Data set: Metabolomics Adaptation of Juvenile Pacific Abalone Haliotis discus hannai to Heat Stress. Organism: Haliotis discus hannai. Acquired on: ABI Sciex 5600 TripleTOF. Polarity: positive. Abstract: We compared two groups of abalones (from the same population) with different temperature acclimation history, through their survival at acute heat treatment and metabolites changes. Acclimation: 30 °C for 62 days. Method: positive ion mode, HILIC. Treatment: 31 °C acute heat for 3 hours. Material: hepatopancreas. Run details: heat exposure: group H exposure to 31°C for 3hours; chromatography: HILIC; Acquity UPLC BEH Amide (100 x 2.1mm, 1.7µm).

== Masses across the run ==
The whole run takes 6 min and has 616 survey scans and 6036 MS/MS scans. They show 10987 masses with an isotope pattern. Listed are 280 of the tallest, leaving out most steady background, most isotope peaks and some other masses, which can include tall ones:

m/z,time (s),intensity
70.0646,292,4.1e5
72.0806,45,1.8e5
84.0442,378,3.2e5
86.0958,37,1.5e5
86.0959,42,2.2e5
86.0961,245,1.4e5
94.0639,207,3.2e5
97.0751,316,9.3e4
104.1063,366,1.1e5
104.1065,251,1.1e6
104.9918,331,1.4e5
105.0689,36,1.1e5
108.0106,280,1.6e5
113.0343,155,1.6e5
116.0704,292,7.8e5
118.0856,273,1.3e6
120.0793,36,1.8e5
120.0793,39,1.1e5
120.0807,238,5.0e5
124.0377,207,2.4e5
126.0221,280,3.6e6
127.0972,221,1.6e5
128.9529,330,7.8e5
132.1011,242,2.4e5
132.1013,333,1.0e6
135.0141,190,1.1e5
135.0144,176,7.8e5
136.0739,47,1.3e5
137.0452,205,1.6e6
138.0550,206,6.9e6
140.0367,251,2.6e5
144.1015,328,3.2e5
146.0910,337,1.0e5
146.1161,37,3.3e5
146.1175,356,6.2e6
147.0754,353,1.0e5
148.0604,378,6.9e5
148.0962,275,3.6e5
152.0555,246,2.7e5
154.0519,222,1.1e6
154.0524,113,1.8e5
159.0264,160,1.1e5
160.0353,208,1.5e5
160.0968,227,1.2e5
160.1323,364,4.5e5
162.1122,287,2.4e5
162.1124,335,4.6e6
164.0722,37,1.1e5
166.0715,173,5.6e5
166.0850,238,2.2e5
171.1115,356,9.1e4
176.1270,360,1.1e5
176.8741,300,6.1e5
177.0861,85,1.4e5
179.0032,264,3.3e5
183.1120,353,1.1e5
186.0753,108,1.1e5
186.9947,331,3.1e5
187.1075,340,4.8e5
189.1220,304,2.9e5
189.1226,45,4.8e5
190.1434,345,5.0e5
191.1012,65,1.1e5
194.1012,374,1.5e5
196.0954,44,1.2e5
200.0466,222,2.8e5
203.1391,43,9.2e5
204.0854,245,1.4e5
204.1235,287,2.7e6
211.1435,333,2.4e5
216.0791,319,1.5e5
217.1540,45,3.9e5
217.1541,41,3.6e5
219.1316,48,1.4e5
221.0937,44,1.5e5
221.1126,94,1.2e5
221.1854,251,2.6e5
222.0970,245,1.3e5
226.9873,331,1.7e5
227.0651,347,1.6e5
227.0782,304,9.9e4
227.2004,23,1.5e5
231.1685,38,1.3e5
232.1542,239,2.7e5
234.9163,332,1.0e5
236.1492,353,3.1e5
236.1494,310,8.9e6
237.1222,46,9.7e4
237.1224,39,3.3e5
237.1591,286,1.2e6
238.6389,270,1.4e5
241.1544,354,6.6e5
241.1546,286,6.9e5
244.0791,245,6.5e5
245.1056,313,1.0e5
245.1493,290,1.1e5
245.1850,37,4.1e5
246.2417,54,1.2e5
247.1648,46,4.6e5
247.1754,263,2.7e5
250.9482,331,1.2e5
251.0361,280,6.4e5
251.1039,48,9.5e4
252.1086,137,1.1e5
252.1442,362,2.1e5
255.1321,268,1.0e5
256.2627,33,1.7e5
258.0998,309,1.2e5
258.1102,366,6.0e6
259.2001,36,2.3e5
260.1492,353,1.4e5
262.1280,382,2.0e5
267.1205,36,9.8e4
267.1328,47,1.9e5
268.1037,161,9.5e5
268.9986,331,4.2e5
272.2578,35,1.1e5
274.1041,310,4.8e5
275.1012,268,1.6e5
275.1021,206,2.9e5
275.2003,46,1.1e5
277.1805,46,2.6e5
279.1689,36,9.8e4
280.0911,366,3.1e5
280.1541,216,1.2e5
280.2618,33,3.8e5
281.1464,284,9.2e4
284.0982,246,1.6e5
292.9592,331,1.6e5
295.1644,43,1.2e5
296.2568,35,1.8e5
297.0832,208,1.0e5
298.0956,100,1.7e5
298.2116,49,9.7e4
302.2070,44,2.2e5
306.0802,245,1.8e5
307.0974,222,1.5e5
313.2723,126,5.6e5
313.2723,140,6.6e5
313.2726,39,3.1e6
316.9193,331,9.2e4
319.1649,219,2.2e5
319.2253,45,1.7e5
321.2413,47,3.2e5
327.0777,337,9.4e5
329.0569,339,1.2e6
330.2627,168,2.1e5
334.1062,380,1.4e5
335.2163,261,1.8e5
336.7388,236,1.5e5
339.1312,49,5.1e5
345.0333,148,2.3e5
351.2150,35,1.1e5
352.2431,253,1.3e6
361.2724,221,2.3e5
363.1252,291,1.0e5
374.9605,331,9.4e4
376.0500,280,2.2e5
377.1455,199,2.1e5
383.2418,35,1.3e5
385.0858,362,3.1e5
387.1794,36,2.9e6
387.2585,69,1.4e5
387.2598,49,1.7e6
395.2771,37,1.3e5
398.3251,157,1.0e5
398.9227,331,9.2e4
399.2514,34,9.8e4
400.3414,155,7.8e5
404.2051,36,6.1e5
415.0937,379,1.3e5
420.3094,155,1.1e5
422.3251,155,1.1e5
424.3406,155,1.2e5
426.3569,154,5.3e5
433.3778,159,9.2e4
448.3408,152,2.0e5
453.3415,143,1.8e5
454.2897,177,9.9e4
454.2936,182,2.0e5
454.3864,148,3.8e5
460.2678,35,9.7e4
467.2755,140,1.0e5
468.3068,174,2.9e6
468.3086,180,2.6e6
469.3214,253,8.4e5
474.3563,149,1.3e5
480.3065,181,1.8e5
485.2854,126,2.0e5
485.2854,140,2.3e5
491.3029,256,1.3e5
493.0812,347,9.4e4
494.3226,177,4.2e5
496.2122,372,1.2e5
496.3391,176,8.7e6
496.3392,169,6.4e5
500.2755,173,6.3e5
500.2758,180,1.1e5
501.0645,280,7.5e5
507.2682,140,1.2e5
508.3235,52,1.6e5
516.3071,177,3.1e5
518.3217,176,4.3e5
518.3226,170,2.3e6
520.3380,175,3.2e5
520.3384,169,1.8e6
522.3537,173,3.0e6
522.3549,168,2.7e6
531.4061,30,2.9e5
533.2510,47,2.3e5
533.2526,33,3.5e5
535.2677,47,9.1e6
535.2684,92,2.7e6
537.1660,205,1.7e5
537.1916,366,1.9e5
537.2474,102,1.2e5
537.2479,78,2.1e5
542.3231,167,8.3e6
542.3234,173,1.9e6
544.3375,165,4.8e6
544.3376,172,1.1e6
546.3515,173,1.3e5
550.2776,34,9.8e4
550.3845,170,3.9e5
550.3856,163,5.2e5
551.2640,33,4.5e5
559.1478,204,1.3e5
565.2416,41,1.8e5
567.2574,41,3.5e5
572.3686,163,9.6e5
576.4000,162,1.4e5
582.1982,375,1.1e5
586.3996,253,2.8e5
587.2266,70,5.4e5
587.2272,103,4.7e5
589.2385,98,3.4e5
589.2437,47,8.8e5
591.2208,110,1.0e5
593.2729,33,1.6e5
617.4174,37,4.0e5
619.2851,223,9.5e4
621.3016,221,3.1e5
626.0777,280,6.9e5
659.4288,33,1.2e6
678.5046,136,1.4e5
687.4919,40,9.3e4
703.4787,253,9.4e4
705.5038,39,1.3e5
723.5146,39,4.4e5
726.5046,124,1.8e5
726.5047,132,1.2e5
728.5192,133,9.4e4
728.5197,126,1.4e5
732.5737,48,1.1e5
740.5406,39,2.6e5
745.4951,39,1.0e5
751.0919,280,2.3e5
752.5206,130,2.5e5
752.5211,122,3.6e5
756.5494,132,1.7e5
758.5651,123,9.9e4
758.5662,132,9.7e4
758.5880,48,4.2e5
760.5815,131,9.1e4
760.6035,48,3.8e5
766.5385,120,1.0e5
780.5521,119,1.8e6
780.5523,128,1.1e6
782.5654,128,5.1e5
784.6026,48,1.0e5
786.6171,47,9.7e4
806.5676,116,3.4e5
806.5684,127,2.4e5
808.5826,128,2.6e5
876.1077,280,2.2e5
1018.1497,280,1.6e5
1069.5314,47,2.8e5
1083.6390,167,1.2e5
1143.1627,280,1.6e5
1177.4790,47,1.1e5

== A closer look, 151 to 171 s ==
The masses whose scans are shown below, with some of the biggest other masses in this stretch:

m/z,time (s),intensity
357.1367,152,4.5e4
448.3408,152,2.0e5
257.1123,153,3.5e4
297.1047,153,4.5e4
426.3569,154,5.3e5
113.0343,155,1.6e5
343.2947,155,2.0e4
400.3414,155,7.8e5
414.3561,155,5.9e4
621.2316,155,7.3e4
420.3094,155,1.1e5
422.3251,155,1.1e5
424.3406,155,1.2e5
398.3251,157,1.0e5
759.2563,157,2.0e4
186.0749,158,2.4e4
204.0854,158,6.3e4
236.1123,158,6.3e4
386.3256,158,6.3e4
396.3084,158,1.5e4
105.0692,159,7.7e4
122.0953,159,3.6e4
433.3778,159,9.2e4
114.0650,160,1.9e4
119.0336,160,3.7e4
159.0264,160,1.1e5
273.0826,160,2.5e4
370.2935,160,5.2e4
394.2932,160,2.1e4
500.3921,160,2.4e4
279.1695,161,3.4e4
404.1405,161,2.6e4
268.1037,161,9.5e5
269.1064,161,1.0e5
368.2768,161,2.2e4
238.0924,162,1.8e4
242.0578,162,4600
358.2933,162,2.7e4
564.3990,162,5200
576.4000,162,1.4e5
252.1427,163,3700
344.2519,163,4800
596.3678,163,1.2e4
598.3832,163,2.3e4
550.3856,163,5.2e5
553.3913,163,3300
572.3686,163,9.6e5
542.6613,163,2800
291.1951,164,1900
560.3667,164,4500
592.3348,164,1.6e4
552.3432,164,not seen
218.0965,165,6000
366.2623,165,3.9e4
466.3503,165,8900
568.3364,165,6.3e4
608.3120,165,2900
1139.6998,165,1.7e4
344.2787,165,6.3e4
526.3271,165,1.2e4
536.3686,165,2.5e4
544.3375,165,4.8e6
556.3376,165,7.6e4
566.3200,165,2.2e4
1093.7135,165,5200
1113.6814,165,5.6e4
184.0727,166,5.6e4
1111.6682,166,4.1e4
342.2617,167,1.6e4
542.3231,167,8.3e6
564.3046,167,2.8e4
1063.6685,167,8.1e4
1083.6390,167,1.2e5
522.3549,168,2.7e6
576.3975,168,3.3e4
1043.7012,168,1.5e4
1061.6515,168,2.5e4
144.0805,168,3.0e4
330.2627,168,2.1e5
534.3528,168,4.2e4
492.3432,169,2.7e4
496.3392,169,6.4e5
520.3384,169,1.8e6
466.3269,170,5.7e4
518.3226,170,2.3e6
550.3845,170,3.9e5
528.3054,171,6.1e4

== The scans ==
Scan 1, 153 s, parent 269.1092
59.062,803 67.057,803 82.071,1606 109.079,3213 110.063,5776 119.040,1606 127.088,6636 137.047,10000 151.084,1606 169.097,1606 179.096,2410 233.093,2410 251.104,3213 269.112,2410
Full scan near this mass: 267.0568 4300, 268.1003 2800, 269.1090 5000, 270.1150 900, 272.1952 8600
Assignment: Ion C10H18N2NaO5+, likely [M+Na]+ of C10H18N2O5; structure open. Another ion of the same compound would help confirm this.
Fragment ions:
269.112 = C10H18N2NaO5+ (precursor)
251.104 = C10H16N2NaO4+
151.084 = C6H12N2NaO+
137.047 = C4H9O5+
127.088 = C6H11N2O+
59.062 = C2H7N2+

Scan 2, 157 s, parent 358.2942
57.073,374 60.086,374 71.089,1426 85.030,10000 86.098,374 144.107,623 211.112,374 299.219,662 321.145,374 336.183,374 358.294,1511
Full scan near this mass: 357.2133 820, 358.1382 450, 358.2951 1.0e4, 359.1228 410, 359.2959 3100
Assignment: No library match. Tentative formulas, best first: C20H40NO4+, score 0.51. Fragments with one fitting formula: 85.030 C4H5O2+.

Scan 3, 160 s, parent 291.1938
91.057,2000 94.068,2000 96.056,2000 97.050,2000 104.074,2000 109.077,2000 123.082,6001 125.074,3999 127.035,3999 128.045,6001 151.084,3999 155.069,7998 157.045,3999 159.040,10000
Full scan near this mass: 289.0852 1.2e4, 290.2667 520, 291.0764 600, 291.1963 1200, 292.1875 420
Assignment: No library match. Formula: undetermined. Fragments with one fitting formula: 97.050 C3H5N4+.

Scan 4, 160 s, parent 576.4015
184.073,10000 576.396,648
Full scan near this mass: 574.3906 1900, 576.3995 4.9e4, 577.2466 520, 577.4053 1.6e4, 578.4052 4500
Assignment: Likely the lipid LPC 22:2 or its isomer PC O-22:2 (C30H58NO7P, [M+H]+).
Fragment ions:
184.073 = C5H15NO4P+

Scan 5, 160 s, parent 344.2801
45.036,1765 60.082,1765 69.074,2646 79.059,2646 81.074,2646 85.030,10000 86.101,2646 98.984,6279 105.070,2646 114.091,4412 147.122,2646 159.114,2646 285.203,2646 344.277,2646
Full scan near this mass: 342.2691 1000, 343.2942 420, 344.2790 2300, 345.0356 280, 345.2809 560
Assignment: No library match. Formula: undetermined. Fragments with one fitting formula: 85.030 C4H5O2+, 60.082 C3H10N+.

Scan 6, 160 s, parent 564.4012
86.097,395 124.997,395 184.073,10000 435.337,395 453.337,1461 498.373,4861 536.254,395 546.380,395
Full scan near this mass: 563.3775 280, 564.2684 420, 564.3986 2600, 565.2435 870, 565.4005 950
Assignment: Likely the lipid PC O-21:1 (C29H58NO7P, [M+H]+).
Fragment ions:
498.373 = C28H53NO4P+
453.337 = C23H50O6P+
184.073 = C5H15NO4P+

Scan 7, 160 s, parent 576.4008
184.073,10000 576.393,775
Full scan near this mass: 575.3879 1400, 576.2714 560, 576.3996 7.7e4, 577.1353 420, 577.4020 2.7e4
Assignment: Likely the lipid LPC 22:2 or its isomer PC O-22:2 (C30H58NO7P, [M+H]+).
Fragment ions:
184.073 = C5H15NO4P+

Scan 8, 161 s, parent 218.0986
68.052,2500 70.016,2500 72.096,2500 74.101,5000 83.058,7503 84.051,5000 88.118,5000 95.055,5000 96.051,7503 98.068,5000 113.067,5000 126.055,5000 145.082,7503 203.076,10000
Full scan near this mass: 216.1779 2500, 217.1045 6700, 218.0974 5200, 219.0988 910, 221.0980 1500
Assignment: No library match. Formula: undetermined.

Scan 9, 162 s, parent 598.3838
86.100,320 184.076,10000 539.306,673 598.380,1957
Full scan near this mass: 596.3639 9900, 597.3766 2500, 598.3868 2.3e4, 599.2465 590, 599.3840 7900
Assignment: Appears at about the same time as scan 4, and together they fit one molecule, C30H58NO7P, as [M+H]+ there and [M+Na]+ here. The ion is then C30H58NNaO7P+.

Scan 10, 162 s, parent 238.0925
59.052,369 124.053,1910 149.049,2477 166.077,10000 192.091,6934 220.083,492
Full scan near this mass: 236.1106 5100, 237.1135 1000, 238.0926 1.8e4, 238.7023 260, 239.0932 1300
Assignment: Ion C9H12N5O3+, likely [M+H]+ of C9H11N5O3; structure open.
Fragment ions:
220.083 = C9H10N5O2+
192.091 = C8H10N5O+

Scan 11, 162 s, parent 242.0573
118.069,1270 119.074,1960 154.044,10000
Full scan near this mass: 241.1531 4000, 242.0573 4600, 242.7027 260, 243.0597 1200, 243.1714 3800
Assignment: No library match. Tentative formulas, best first: C9H12N3O3S+, score 0.24.

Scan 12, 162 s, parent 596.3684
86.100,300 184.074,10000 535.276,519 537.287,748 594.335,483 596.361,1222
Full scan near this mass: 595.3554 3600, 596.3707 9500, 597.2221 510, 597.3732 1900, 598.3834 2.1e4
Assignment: Tentatively the lipid LPC 24:6 (C32H54NO7P, [M+H]+).
Fragment ions:
184.074 = C5H15NO4P+

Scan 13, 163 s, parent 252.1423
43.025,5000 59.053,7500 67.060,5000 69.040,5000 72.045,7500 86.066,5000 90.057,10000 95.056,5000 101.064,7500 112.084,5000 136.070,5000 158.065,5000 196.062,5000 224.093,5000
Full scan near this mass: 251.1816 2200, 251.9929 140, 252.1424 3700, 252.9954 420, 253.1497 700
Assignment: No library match. Formula: undetermined. Fragments with one fitting formula: 72.045 C3H6NO+.

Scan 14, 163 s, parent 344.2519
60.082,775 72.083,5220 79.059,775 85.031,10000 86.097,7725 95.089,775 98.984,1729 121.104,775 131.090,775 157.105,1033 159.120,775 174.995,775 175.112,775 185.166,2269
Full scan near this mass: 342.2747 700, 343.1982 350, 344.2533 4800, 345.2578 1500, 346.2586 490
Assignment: Tentative composition C17H34N3O4+.
Fragment ions:
185.166 = C10H21N2O+
175.112 = C12H15O+
121.104 = C9H13+
86.097 = C5H12N+
72.083 = C4H10N+
60.082 = C3H10N+
Candidates for C17H33N3O4 [M+H]+, with the chance of each:
0.21 Ile-Val-Ile, CCC(C)C(N)C(=O)NC(C(=O)NC(C(=O)O)C(C)CC)C(C)C
0.12 Ile-Val-Leu, CCC(C)C(N)C(=O)NC(C(=O)NC(CC(C)C)C(=O)O)C(C)C
0.03 Val-Ile-Leu, CCC(C)C(NC(=O)C(N)C(C)C)C(=O)NC(CC(C)C)C(=O)O
0.03 Leu-Val-Ile, CCC(C)C(NC(=O)C(NC(=O)C(N)CC(C)C)C(C)C)C(=O)O
0.61 other

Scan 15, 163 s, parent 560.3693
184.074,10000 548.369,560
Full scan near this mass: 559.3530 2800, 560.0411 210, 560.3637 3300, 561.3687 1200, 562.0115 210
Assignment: Tentative composition C29H55NO7P+. Likely class: Glycerophospholipids.
Fragment ions:
184.074 = C5H15NO4P+

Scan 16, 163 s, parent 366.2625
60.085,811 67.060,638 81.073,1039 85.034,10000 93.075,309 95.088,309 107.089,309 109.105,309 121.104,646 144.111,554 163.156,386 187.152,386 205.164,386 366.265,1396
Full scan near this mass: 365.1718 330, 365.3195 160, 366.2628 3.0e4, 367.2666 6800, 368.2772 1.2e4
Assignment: Tentative composition C21H36NO4+. The call may need more than this one scan. Some main peaks are unassigned, so the spectrum may be mixed.

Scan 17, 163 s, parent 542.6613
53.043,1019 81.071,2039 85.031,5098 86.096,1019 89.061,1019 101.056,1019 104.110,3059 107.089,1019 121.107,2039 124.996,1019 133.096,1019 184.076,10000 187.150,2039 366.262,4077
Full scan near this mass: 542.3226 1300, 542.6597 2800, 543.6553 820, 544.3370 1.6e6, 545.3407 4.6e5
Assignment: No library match. Formula: undetermined. Fragments with one fitting formula: 89.061 C4H9O2+, 86.096 C5H12N+, 81.071 C6H9+.

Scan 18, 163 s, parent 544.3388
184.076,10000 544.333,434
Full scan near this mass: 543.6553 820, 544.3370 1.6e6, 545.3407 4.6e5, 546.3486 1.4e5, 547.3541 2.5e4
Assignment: The ion is C26H52NNaO7P+. Likely class: Glycerophospholipids. Another ion of the same compound would help confirm this.

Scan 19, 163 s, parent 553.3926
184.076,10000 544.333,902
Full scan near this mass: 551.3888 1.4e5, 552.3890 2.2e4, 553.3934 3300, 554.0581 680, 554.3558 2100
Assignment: The ion is C27H58N2O7P+. Another ion of the same compound would help confirm this.

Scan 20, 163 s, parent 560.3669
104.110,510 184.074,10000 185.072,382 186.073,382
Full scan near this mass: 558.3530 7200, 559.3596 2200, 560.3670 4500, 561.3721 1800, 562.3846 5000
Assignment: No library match. Tentative formulas, best first: C27H56NNaO7P+, score 0.31.

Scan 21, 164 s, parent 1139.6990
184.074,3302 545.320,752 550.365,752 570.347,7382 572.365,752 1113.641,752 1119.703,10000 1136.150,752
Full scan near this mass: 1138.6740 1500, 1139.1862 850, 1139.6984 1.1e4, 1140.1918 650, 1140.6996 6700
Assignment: The ion is C60H105N2O14P2+. Another ion of the same compound would help confirm this.

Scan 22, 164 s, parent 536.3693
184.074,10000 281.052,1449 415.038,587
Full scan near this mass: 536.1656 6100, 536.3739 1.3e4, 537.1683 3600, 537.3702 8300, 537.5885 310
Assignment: Ion C27H55NO7P+, likely [M+H]+ of C27H54NO7P; structure open. Likely class: Glycerophospholipids.
Fragment ions:
184.074 = C5H15NO4P+

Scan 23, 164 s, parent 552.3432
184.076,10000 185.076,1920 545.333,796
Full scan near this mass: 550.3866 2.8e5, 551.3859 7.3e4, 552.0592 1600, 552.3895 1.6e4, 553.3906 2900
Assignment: The ion is C30H51NO6P+. Another ion of the same compound would help confirm this.

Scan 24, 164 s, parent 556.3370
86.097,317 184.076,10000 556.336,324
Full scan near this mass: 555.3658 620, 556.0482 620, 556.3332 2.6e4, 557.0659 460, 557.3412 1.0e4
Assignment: Tentatively the lipid LPC 21:5 (C29H50NO7P, [M+H]+). This scan alone may not settle the call.

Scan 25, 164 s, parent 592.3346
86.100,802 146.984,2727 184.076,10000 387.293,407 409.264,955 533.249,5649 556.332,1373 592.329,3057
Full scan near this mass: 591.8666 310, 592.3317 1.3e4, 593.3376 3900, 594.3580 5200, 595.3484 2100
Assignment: The ion is C30H52NNaO7P+. Likely class: Glycerophospholipids. Another ion of the same compound would help confirm this.

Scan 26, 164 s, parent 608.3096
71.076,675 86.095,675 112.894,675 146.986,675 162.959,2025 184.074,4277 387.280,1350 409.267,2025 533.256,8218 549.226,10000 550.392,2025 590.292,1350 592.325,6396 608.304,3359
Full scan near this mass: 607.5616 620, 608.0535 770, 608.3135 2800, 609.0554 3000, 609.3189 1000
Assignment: Elutes with scan 25, and together they fit one molecule, C30H52NO7P, as [M+Na]+ there and [M+K]+ here. So this ion is probably C30H52KNO7P+.

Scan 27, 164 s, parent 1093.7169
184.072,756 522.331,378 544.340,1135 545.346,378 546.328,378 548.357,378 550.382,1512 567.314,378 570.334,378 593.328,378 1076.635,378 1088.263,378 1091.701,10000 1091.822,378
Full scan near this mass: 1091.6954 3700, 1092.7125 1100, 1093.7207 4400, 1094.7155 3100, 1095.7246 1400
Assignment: The ion is C54H108N2NaO14P2+. Another ion of the same compound would help confirm this.

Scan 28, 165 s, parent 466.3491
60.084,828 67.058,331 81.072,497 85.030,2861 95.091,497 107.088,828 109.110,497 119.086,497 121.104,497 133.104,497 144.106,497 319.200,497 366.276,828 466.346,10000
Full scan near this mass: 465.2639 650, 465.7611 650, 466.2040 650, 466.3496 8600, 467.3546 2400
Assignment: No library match. Formula: undetermined. Fragments with one fitting formula: 121.104 C9H13+, 107.088 C8H11+, 85.030 C4H5O2+, 81.072 C6H9+.

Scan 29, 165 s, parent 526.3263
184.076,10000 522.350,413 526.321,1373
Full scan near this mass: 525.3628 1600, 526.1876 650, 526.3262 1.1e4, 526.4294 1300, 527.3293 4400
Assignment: The ion is C26H50NNaO6P+. Likely class: Glycerophospholipids. Another ion of the same compound would help confirm this.

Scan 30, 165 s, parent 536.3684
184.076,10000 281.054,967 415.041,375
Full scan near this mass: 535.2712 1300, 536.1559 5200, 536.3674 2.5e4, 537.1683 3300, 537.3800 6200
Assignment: Ion C27H55NO7P+, likely [M+H]+ of C27H54NO7P; structure open. Likely class: Glycerophospholipids.

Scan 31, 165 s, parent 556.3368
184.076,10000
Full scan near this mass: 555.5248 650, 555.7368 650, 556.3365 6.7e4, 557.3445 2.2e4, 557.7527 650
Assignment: Tentatively the lipid LPC 21:5 (C29H50NO7P, [M+H]+). This scan alone may not settle the call.

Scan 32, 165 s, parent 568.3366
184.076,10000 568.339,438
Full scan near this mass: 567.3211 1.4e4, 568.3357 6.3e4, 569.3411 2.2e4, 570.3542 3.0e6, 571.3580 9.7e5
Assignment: The ion is C28H52NNaO7P+. Likely class: Glycerophospholipids. Another ion of the same compound would help confirm this.

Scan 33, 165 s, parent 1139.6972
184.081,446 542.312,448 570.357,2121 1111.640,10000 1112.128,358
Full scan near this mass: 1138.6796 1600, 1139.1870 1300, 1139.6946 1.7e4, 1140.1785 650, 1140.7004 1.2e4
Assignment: Appears at about the same time as scan 25, and together they fit one molecule, C30H52NO7P, as [M+Na]+ there and [2M+H]+ here. So this ion is probably C60H105N2O14P2+.

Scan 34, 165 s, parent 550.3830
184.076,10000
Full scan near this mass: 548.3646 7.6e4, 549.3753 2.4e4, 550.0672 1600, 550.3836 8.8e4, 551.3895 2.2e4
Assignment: Tentative composition C28H57NO7P+. Likely class: Glycerophospholipids.

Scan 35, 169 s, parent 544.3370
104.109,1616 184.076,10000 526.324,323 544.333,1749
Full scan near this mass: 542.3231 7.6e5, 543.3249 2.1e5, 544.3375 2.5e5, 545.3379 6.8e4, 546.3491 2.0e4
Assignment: The ion is C26H52NNaO7P+. Likely class: Glycerophospholipids. Another ion of the same compound would help confirm this.
Fragment ions:
104.109 = C5H14NO+

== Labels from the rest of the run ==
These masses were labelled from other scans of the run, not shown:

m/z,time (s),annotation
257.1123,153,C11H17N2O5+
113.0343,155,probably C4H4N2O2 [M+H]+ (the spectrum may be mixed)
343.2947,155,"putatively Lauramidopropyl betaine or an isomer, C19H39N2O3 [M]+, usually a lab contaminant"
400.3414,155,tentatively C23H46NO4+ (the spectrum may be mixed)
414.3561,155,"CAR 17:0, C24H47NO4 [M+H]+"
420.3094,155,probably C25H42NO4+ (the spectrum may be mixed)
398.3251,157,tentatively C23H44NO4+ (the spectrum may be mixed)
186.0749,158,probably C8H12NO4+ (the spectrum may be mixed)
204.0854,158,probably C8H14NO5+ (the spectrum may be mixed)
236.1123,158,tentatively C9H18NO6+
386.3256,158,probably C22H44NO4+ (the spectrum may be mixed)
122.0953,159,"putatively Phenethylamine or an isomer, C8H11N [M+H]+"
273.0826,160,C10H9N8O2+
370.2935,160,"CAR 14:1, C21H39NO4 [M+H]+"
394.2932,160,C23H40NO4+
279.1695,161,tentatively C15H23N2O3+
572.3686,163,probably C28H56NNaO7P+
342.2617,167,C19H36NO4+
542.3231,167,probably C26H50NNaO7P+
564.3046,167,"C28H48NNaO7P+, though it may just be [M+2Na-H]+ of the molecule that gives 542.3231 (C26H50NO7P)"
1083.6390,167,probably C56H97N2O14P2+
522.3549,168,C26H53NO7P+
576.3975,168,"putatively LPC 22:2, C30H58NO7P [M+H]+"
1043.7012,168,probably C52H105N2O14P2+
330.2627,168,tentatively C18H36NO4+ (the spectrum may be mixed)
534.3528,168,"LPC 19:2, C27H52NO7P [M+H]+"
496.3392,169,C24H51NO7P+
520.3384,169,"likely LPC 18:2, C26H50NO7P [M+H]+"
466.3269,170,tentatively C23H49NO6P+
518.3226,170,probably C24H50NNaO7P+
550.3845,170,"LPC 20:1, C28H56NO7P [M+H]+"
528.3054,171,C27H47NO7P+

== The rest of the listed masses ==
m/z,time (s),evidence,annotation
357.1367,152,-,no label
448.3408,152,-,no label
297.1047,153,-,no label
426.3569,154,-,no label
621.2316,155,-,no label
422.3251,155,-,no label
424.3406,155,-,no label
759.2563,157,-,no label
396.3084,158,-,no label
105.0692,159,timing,probably [M+H-NH3]+ of the molecule that gives 122.0953 (putatively Phenethylamine or an isomer)
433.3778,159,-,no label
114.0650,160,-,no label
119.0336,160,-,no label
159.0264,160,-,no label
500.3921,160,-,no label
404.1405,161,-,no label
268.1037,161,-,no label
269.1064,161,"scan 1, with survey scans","probably an isotope peak of 268.1037, and not the ion that its scan alone suggests"
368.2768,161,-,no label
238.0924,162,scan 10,probably C9H11N5O3 [M+H]+
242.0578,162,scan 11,no label
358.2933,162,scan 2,no label
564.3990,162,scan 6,"likely PC O-21:1, C29H58NO7P [M+H]+"
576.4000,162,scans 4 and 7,"likely LPC 22:2 or its isomer PC O-22:2, C30H58NO7P [M+H]+"
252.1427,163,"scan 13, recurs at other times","no label (perhaps background, or a peak's tail)"
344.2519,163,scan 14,tentatively C17H34N3O4+
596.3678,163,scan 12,"tentatively LPC 24:6, C32H54NO7P [M+H]+"
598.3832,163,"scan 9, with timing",probably [M+Na]+ of the molecule that gives 576.4000 (likely LPC 22:2 or its isomer PC O-22:2)
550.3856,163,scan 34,tentatively C28H57NO7P+
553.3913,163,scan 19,probably C27H58N2O7P+
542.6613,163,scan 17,no label
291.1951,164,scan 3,no label
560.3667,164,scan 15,tentatively C29H55NO7P+
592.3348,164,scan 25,"probably C30H52NNaO7P+, which with 608.3120 and 1139.6998 fits [M+Na]+ of C30H52NO7P"
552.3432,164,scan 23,"probably C30H51NO6P+ (not in the survey scan, so doubtful)"
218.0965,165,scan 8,no label
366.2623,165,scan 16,tentatively C21H36NO4+ (the spectrum may be mixed)
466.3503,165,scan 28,no label
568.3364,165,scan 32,probably C28H52NNaO7P+
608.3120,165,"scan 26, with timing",probably [M+K]+ of the molecule that gives 592.3348 (C30H52NO7P)
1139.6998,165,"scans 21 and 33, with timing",probably [2M+H]+ of the molecule that gives 592.3348 (C30H52NO7P)
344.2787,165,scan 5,no label
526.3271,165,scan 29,probably C26H50NNaO6P+
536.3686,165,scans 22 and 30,probably C27H54NO7P [M+H]+
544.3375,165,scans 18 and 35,probably C26H52NNaO7P+
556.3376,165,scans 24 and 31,"tentatively LPC 21:5, C29H50NO7P [M+H]+"
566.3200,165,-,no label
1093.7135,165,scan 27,probably C54H108N2NaO14P2+
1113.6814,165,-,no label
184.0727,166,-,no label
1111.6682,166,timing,probably [2M+H]+ of the molecule that gives 556.3376 (tentatively LPC 21:5)
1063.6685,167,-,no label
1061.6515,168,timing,probably [2M+Na]+ of the molecule that gives 520.3384 (likely LPC 18:2)
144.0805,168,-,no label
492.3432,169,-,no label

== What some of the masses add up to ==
- At 159 s, 2 masses probably come from one molecule, putatively Phenethylamine or an isomer (C8H11N): 122.0953 [M+H]+ and 105.0692 [M+H-NH3]+.
- At 162 s, 2 masses probably come from one molecule, likely LPC 22:2 or its isomer PC O-22:2 (C30H58NO7P): 576.4000 [M+H]+ and 598.3832 [M+Na]+.
- At 164 s, 3 masses probably come from one molecule, C30H52NO7P: 592.3348 [M+Na]+, 608.3120 [M+K]+ and 1139.6998 [2M+H]+.
- At 165 s, 2 masses probably come from one molecule, tentatively LPC 21:5 (C29H50NO7P): 556.3376 [M+H]+ and 1111.6682 [2M+H]+.
- At 169 s, 2 masses probably come from one molecule, likely LPC 18:2 (C26H50NO7P): 520.3384 [M+H]+ and 1061.6515 [2M+Na]+.